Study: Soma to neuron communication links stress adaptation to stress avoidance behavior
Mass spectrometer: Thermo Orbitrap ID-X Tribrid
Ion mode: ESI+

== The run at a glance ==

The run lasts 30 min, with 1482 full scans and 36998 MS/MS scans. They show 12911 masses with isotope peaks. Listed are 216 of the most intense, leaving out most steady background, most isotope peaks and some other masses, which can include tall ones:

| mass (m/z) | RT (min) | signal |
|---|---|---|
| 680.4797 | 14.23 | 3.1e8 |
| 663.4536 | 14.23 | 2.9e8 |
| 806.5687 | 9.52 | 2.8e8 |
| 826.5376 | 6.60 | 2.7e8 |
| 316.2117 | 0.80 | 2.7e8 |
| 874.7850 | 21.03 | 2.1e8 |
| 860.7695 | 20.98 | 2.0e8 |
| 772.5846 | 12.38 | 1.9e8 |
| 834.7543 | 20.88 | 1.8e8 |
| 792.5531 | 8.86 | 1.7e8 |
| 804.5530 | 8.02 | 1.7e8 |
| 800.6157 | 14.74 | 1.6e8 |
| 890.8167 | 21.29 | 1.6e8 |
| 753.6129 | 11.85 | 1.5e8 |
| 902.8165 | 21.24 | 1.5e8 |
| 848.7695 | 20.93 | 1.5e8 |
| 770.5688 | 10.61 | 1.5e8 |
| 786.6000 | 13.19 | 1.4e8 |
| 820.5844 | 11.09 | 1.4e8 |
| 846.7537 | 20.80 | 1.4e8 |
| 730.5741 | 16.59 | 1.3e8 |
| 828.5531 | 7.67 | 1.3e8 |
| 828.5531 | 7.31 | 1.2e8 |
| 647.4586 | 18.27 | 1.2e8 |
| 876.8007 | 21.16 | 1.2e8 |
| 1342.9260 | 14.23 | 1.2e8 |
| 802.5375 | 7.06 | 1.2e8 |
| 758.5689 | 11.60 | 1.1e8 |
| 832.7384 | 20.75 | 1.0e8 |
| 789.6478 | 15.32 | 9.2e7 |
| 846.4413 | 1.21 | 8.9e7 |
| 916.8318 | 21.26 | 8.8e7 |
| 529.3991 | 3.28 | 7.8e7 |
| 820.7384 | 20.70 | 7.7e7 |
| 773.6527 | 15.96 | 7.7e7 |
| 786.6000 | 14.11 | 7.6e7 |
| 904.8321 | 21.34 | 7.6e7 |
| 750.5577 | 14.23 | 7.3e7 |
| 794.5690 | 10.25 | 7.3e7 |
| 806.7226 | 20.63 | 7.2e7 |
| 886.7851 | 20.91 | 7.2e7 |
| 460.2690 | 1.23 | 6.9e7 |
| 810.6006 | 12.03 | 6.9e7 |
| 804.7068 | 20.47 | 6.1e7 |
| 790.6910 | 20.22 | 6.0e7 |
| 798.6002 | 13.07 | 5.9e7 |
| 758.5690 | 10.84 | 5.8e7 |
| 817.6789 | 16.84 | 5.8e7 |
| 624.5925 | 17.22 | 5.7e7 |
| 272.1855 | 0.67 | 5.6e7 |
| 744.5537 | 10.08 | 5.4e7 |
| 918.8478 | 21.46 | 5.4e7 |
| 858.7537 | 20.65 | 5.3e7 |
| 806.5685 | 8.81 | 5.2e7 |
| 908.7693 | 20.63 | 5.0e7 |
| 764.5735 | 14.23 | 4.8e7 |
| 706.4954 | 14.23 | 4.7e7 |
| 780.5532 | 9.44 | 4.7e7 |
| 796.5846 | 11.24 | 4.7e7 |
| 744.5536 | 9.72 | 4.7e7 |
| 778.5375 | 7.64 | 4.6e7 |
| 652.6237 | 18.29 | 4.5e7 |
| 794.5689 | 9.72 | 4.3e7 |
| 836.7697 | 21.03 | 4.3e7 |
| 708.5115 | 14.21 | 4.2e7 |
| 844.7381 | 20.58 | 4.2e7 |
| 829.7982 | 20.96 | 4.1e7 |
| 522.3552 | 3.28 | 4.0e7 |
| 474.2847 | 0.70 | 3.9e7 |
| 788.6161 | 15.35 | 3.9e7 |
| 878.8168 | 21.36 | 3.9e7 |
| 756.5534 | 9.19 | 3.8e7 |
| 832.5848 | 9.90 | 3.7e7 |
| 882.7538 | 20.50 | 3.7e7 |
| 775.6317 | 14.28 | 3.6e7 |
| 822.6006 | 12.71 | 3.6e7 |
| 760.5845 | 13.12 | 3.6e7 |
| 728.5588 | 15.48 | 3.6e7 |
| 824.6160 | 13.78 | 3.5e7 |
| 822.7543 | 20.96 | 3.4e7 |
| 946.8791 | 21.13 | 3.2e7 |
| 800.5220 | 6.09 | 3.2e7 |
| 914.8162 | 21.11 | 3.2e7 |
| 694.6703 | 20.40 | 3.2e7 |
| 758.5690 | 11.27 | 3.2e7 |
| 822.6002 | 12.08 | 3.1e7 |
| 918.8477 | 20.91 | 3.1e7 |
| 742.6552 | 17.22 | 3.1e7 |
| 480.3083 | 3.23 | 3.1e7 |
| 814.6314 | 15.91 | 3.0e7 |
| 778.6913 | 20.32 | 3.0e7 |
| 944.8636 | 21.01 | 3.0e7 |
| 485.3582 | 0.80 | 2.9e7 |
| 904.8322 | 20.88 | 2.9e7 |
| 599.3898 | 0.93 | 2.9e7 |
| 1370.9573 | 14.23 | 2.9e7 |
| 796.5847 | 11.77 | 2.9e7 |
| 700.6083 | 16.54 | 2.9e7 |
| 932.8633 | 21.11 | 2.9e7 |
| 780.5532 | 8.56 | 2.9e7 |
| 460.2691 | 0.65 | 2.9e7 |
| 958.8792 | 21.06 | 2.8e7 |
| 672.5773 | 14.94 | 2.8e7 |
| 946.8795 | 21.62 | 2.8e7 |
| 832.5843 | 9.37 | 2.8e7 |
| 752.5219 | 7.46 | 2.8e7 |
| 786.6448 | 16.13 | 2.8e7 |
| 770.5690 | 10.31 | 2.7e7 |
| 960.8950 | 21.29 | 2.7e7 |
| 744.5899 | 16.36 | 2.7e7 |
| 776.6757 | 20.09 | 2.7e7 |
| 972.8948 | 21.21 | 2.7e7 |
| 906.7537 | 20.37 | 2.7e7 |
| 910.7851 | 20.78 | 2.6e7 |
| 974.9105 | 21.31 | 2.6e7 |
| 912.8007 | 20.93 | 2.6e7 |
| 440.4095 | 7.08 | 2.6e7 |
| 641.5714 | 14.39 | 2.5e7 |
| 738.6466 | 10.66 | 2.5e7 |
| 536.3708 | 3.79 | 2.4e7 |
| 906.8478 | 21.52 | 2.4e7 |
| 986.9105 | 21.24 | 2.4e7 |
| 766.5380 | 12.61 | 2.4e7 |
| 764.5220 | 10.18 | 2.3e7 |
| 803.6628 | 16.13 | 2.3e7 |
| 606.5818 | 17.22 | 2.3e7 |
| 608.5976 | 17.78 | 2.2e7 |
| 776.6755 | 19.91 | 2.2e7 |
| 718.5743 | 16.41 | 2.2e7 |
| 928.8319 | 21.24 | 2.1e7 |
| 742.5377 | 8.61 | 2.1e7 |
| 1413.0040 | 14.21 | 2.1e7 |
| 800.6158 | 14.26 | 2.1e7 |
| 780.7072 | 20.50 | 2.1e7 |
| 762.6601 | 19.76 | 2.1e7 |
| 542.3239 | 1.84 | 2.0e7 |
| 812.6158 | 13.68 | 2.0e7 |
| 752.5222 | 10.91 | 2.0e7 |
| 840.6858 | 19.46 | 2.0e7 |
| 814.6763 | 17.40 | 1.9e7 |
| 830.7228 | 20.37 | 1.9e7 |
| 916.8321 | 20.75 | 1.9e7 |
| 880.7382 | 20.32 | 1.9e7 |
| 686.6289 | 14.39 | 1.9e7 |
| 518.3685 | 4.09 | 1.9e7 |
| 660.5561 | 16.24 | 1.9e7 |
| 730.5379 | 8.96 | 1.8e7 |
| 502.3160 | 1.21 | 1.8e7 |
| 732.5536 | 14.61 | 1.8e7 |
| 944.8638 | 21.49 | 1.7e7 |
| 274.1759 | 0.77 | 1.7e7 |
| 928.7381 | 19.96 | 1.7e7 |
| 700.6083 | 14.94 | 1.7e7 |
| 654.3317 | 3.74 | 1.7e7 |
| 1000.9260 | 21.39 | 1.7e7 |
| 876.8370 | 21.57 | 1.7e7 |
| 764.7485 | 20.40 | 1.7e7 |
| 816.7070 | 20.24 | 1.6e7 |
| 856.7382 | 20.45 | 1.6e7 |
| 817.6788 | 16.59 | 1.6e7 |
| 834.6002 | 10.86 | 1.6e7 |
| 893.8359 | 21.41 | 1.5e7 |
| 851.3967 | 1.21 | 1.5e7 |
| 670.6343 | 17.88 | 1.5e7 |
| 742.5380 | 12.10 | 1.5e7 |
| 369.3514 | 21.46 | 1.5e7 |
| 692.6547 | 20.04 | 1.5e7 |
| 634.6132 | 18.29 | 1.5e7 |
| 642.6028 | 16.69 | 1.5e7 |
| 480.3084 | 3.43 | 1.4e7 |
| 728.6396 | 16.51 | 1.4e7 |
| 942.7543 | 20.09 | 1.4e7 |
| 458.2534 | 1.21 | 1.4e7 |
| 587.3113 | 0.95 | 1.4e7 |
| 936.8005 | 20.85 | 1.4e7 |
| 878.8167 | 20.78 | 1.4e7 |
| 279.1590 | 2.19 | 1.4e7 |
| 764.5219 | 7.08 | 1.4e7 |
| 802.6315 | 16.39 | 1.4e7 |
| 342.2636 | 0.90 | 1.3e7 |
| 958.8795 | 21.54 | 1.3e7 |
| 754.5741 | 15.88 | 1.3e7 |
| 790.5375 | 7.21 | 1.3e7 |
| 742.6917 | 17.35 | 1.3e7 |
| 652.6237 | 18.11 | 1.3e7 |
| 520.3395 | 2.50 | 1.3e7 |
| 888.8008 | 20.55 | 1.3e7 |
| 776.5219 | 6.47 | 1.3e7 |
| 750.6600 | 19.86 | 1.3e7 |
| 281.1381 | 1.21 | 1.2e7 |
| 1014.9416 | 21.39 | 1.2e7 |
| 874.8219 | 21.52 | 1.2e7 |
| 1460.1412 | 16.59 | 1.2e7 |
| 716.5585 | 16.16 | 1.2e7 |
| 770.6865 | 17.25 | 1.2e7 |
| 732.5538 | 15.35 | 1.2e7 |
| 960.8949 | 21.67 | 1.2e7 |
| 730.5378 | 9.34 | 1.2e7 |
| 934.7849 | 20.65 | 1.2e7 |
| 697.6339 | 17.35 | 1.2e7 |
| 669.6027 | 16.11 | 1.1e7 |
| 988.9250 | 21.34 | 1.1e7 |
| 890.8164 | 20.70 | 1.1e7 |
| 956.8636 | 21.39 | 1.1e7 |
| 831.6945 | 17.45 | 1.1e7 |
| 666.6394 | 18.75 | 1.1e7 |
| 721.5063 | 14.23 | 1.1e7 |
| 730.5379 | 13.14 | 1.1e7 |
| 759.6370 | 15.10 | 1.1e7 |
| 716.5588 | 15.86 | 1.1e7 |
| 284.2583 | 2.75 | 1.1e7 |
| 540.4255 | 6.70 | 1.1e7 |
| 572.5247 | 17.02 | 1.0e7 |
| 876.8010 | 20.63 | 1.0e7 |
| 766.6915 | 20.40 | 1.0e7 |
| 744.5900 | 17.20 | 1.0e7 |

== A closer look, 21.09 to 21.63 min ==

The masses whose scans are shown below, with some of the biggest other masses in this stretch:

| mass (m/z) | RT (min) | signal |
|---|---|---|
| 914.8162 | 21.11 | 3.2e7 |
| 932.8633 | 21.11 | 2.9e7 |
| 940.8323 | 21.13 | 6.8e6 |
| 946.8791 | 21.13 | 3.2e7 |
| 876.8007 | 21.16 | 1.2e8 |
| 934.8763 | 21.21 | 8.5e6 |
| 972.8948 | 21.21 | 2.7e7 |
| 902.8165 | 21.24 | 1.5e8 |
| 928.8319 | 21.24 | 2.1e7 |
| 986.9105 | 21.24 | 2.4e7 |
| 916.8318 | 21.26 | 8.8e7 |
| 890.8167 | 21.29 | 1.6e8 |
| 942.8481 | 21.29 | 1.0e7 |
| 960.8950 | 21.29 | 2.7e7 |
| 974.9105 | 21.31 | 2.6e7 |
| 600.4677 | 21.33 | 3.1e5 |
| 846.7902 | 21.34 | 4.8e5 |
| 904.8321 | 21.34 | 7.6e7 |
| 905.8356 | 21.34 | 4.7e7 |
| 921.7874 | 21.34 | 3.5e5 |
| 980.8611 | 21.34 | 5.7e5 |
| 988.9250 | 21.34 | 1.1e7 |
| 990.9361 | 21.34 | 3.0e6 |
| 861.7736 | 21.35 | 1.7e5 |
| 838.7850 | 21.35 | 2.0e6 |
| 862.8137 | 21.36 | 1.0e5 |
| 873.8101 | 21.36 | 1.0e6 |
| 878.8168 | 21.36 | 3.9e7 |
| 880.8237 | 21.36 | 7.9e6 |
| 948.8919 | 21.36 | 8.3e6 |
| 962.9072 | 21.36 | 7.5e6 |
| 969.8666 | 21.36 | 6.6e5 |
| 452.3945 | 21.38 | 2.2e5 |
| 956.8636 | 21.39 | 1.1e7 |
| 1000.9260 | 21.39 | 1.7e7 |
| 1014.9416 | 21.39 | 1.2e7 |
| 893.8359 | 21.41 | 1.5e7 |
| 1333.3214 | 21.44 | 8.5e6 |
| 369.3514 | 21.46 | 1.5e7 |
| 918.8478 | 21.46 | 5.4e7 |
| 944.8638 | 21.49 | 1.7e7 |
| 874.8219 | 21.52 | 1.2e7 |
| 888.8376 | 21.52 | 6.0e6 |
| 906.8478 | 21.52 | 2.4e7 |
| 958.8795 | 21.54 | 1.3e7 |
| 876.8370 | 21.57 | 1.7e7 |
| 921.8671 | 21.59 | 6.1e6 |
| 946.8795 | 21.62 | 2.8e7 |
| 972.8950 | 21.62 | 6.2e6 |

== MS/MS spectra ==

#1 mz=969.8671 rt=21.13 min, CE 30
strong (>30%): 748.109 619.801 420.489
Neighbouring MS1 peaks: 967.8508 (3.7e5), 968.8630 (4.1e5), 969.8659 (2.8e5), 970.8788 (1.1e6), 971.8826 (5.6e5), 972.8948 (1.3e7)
Ion formula probably C62H114NO6+. The selected precursor is its M+1 isotope peak.

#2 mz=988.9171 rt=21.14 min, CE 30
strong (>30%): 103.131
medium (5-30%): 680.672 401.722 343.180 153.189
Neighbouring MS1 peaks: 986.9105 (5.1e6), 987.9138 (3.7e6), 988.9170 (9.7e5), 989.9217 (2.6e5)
Ion formula probably C63H120NO6+. The selected precursor is its M+2 isotope peak.

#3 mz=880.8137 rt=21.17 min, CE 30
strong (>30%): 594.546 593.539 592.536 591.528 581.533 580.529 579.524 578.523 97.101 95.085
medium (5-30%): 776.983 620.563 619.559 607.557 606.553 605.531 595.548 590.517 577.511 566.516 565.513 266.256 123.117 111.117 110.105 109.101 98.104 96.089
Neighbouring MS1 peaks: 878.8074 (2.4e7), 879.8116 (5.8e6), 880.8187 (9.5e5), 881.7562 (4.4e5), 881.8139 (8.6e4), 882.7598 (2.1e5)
Ion formula probably C55H108NO6+. The selected precursor is its M+2 isotope peak.

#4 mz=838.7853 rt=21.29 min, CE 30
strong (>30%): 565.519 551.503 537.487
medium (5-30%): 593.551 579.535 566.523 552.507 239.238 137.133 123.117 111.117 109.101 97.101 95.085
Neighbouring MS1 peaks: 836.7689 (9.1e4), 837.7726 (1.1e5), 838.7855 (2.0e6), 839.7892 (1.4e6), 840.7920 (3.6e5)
triacylglycerol; TG 49:0; C52H100O6; [M+NH4]+. Sum composition; the individual chains are not resolved.
Annotated peaks:
  593.551 C38H73O4+
  579.535 C37H71O4+
  565.519 C36H69O4+
  551.503 C35H67O4+
  537.487 C34H65O4+
  137.133 C10H17+
  123.117 C9H15+
  111.117 C8H15+
  109.101 C8H13+
  97.101 C7H13+
  95.085 C7H11+

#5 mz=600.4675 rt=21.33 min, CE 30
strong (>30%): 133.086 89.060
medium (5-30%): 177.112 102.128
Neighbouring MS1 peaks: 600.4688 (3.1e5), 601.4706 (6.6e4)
[M+NH4]+ of C30H62O10; probably Polidocanol, CCCCCCCCCCCCOCCOCCOCCOCCOCCOCCOCCOCCOCCO or a near isomer. Likely class: Organooxygen compounds.
Annotated peaks:
  177.112 C8H17O4+
  133.086 C6H13O3+
  89.060 C4H9O2+

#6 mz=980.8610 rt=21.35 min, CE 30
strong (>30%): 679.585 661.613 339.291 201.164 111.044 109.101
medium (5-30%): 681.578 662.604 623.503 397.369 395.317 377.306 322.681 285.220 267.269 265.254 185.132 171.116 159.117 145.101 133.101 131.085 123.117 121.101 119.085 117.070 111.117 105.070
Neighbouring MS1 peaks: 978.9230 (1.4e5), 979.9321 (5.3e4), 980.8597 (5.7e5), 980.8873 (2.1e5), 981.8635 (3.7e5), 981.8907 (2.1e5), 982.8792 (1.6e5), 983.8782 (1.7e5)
Composition C63H114NO6+; not identified further.
Annotated peaks:
  679.585 C42H79O6+
  661.613 C43H81O4+
  623.503 C41H67O4+
  397.369 C28H47N+•
  395.317 C27H41NO+•
  339.291 C24H37N+•
  285.220 C20H29O+
  201.164 C15H21+
  185.132 C14H17+
  171.116 C13H15+
  159.117 C12H15+
  145.101 C11H13+
  133.101 C10H13+
  131.085 C10H11+
  123.117 C9H15+
  121.101 C9H13+
  119.085 C9H11+
  117.070 C9H9+
  111.117 C8H15+
  111.044 C6H7O2+
  109.101 C8H13+
  105.070 C8H9+

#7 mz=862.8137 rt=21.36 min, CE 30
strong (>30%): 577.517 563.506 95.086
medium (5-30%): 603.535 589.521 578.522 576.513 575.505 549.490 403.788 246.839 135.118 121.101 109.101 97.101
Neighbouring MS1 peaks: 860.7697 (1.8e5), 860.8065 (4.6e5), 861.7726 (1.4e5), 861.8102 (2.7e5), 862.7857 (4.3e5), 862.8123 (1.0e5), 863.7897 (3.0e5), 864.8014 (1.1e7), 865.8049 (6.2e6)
Ion formula probably C55H106NO5+. The spectrum may be mixed.

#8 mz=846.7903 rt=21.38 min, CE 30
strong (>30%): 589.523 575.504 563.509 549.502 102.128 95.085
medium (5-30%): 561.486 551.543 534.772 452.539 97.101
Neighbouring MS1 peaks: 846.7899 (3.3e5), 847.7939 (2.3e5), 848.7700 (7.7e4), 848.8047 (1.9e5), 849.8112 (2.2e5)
Ion formula probably C54H104NO5+.

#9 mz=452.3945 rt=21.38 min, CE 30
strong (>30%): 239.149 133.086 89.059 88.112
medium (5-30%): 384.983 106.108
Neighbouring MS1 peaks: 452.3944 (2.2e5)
Ion formula probably C24H54NO6+. Likely class: Organooxygen compounds.
Annotated peaks:
  239.149 C10H23O6+

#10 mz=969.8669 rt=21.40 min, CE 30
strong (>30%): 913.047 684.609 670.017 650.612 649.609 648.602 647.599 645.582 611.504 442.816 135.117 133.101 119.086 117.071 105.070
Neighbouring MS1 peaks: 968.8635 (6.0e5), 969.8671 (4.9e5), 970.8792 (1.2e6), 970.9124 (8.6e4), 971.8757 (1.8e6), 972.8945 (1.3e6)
Composition C62H114NO6+; not identified further. The selected precursor is its M+1 isotope peak.

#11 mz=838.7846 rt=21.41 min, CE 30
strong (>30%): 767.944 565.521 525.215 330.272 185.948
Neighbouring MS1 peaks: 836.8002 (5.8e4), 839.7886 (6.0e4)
Ion formula probably C52H104NO6+. Much of the strong signal is not assigned to this ion.

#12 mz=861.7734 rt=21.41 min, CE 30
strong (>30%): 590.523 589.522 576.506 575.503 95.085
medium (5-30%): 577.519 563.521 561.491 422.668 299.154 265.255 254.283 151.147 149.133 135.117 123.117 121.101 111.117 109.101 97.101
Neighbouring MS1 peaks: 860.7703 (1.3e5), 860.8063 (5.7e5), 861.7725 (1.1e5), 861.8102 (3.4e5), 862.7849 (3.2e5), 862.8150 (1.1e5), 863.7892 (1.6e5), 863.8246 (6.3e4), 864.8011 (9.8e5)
Composition C54H102NO6+; not identified further. Likely class: Glycerolipids. The selected precursor is its M+1 isotope peak. The spectrum may be mixed.

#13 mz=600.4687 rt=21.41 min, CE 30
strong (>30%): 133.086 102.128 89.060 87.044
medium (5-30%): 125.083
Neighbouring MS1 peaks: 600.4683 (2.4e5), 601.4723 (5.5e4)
Ion formula probably C30H66NO10+.
Annotated peaks:
  133.086 C6H13O3+
  89.060 C4H9O2+
  87.044 C4H7O2+

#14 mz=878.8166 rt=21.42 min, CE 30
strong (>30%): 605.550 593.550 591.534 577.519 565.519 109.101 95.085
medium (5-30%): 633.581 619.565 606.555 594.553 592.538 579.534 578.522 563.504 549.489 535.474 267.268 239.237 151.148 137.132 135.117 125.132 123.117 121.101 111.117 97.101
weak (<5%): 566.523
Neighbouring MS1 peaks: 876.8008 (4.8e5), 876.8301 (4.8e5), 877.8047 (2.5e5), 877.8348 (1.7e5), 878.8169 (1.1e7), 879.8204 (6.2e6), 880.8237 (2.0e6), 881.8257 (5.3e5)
Level 3: TG 52:1 | C55H104O6 | [M+NH4]+. Sum composition; the individual chains are not resolved.
Annotated peaks:
  633.581 C41H77O4+
  619.565 C40H75O4+
  605.550 C39H73O4+
  593.550 C38H73O4+
  591.534 C38H71O4+
  579.534 C37H71O4+
  577.519 C37H69O4+
  565.519 C36H69O4+
  563.504 C36H67O4+
  267.268 C18H35O+
  239.237 C16H31O+
  151.148 C11H19+
  137.132 C10H17+
  135.117 C10H15+
  125.132 C9H17+
  123.117 C9H15+
  121.101 C9H13+
  111.117 C8H15+
  109.101 C8H13+
  97.101 C7H13+
  95.085 C7H11+

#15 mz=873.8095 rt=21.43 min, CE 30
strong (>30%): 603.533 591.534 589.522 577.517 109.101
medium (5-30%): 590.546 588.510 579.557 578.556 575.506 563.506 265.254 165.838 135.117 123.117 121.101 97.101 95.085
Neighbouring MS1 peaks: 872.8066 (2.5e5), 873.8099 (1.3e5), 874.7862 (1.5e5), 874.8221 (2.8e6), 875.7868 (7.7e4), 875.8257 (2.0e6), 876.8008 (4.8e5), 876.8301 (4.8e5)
Composition C56H106NO5+; not identified further. The selected precursor is its M+1 isotope peak.

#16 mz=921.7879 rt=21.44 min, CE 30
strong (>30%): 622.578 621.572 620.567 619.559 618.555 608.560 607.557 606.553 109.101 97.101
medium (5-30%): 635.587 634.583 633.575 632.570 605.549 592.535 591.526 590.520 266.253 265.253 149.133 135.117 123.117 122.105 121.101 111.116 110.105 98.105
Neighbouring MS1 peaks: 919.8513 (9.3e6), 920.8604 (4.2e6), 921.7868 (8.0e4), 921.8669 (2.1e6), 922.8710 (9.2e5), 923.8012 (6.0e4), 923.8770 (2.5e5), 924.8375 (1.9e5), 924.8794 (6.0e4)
Composition C58H106NaO6+; not identified further. Another ion of the same compound would help confirm this. The spectrum may be mixed.

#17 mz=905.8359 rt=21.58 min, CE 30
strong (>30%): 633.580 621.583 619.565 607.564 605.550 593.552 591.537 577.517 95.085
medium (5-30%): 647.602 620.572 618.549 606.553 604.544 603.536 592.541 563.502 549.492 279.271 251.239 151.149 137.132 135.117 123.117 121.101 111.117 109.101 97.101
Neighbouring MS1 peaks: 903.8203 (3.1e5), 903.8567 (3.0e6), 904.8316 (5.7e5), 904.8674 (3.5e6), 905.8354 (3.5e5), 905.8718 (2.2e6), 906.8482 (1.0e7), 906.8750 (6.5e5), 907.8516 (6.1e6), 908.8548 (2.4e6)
Ion formula probably C57H110NO6+. The spectrum may be mixed.

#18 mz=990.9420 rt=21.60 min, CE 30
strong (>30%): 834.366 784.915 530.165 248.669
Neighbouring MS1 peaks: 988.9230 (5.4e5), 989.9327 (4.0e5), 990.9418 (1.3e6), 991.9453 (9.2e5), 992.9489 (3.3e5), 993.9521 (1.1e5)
Ion formula probably C63H124NO6+. This scan alone may not settle the call. Much of the strong signal is not assigned to this ion.

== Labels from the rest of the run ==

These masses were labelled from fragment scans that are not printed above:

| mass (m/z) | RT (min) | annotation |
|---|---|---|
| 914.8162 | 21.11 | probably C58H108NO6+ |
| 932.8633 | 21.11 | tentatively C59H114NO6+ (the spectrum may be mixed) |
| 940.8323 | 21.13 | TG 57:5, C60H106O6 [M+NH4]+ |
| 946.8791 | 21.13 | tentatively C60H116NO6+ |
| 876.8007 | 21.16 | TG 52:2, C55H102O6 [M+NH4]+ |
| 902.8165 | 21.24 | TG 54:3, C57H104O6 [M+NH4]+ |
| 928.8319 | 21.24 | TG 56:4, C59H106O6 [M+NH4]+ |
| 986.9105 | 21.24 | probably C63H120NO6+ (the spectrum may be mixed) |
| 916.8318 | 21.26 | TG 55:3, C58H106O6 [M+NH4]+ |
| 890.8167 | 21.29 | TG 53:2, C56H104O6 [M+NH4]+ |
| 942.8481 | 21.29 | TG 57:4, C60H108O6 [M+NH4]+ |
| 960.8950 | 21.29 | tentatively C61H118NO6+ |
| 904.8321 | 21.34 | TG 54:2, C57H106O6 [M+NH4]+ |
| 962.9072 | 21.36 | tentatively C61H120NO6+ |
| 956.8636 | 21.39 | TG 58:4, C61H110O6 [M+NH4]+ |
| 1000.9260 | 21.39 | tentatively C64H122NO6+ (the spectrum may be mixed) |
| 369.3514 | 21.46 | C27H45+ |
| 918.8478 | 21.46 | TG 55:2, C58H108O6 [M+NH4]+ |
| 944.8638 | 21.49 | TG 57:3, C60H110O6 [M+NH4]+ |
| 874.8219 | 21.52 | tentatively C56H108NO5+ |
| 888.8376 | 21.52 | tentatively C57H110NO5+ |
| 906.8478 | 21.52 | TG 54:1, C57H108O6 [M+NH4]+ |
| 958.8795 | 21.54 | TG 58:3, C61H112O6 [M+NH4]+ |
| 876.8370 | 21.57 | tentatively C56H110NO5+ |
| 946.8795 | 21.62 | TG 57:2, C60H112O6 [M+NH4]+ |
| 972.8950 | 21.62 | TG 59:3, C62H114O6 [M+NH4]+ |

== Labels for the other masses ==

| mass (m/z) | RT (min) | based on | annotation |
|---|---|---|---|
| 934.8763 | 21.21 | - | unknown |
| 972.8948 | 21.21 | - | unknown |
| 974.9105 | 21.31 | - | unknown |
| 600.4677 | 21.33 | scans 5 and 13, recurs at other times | likely Polidocanol or an isomer, C30H62O10 [M+NH4]+, usually a lab contaminant (perhaps background, or a peak's tail) |
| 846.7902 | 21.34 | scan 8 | tentatively C54H104NO5+ |
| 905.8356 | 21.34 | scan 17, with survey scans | probably an isotope peak of 904.8321 |
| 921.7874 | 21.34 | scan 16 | probably C58H106NaO6+ (the spectrum may be mixed) |
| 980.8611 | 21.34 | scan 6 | C63H114NO6+ |
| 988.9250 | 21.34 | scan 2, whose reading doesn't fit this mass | unknown |
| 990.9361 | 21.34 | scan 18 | tentatively C63H124NO6+ (the spectrum may be mixed) |
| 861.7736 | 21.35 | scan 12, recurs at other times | perhaps an isotope peak of C54H102NO6+ (perhaps background, or a peak's tail) |
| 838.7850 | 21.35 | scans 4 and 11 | TG 49:0, C52H100O6 [M+NH4]+ |
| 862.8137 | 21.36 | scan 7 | perhaps an isotope peak of C55H106NO5+ |
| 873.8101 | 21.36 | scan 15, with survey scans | probably an isotope peak of 872.8066 |
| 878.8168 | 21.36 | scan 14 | TG 52:1, C55H104O6 [M+NH4]+ |
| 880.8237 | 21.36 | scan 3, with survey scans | probably an isotope peak of 878.8168 |
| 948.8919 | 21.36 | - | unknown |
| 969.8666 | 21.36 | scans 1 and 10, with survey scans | probably an isotope peak of 968.8637 |
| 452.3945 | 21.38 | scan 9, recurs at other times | tentatively C24H54NO6+ (perhaps background, or a peak's tail) |
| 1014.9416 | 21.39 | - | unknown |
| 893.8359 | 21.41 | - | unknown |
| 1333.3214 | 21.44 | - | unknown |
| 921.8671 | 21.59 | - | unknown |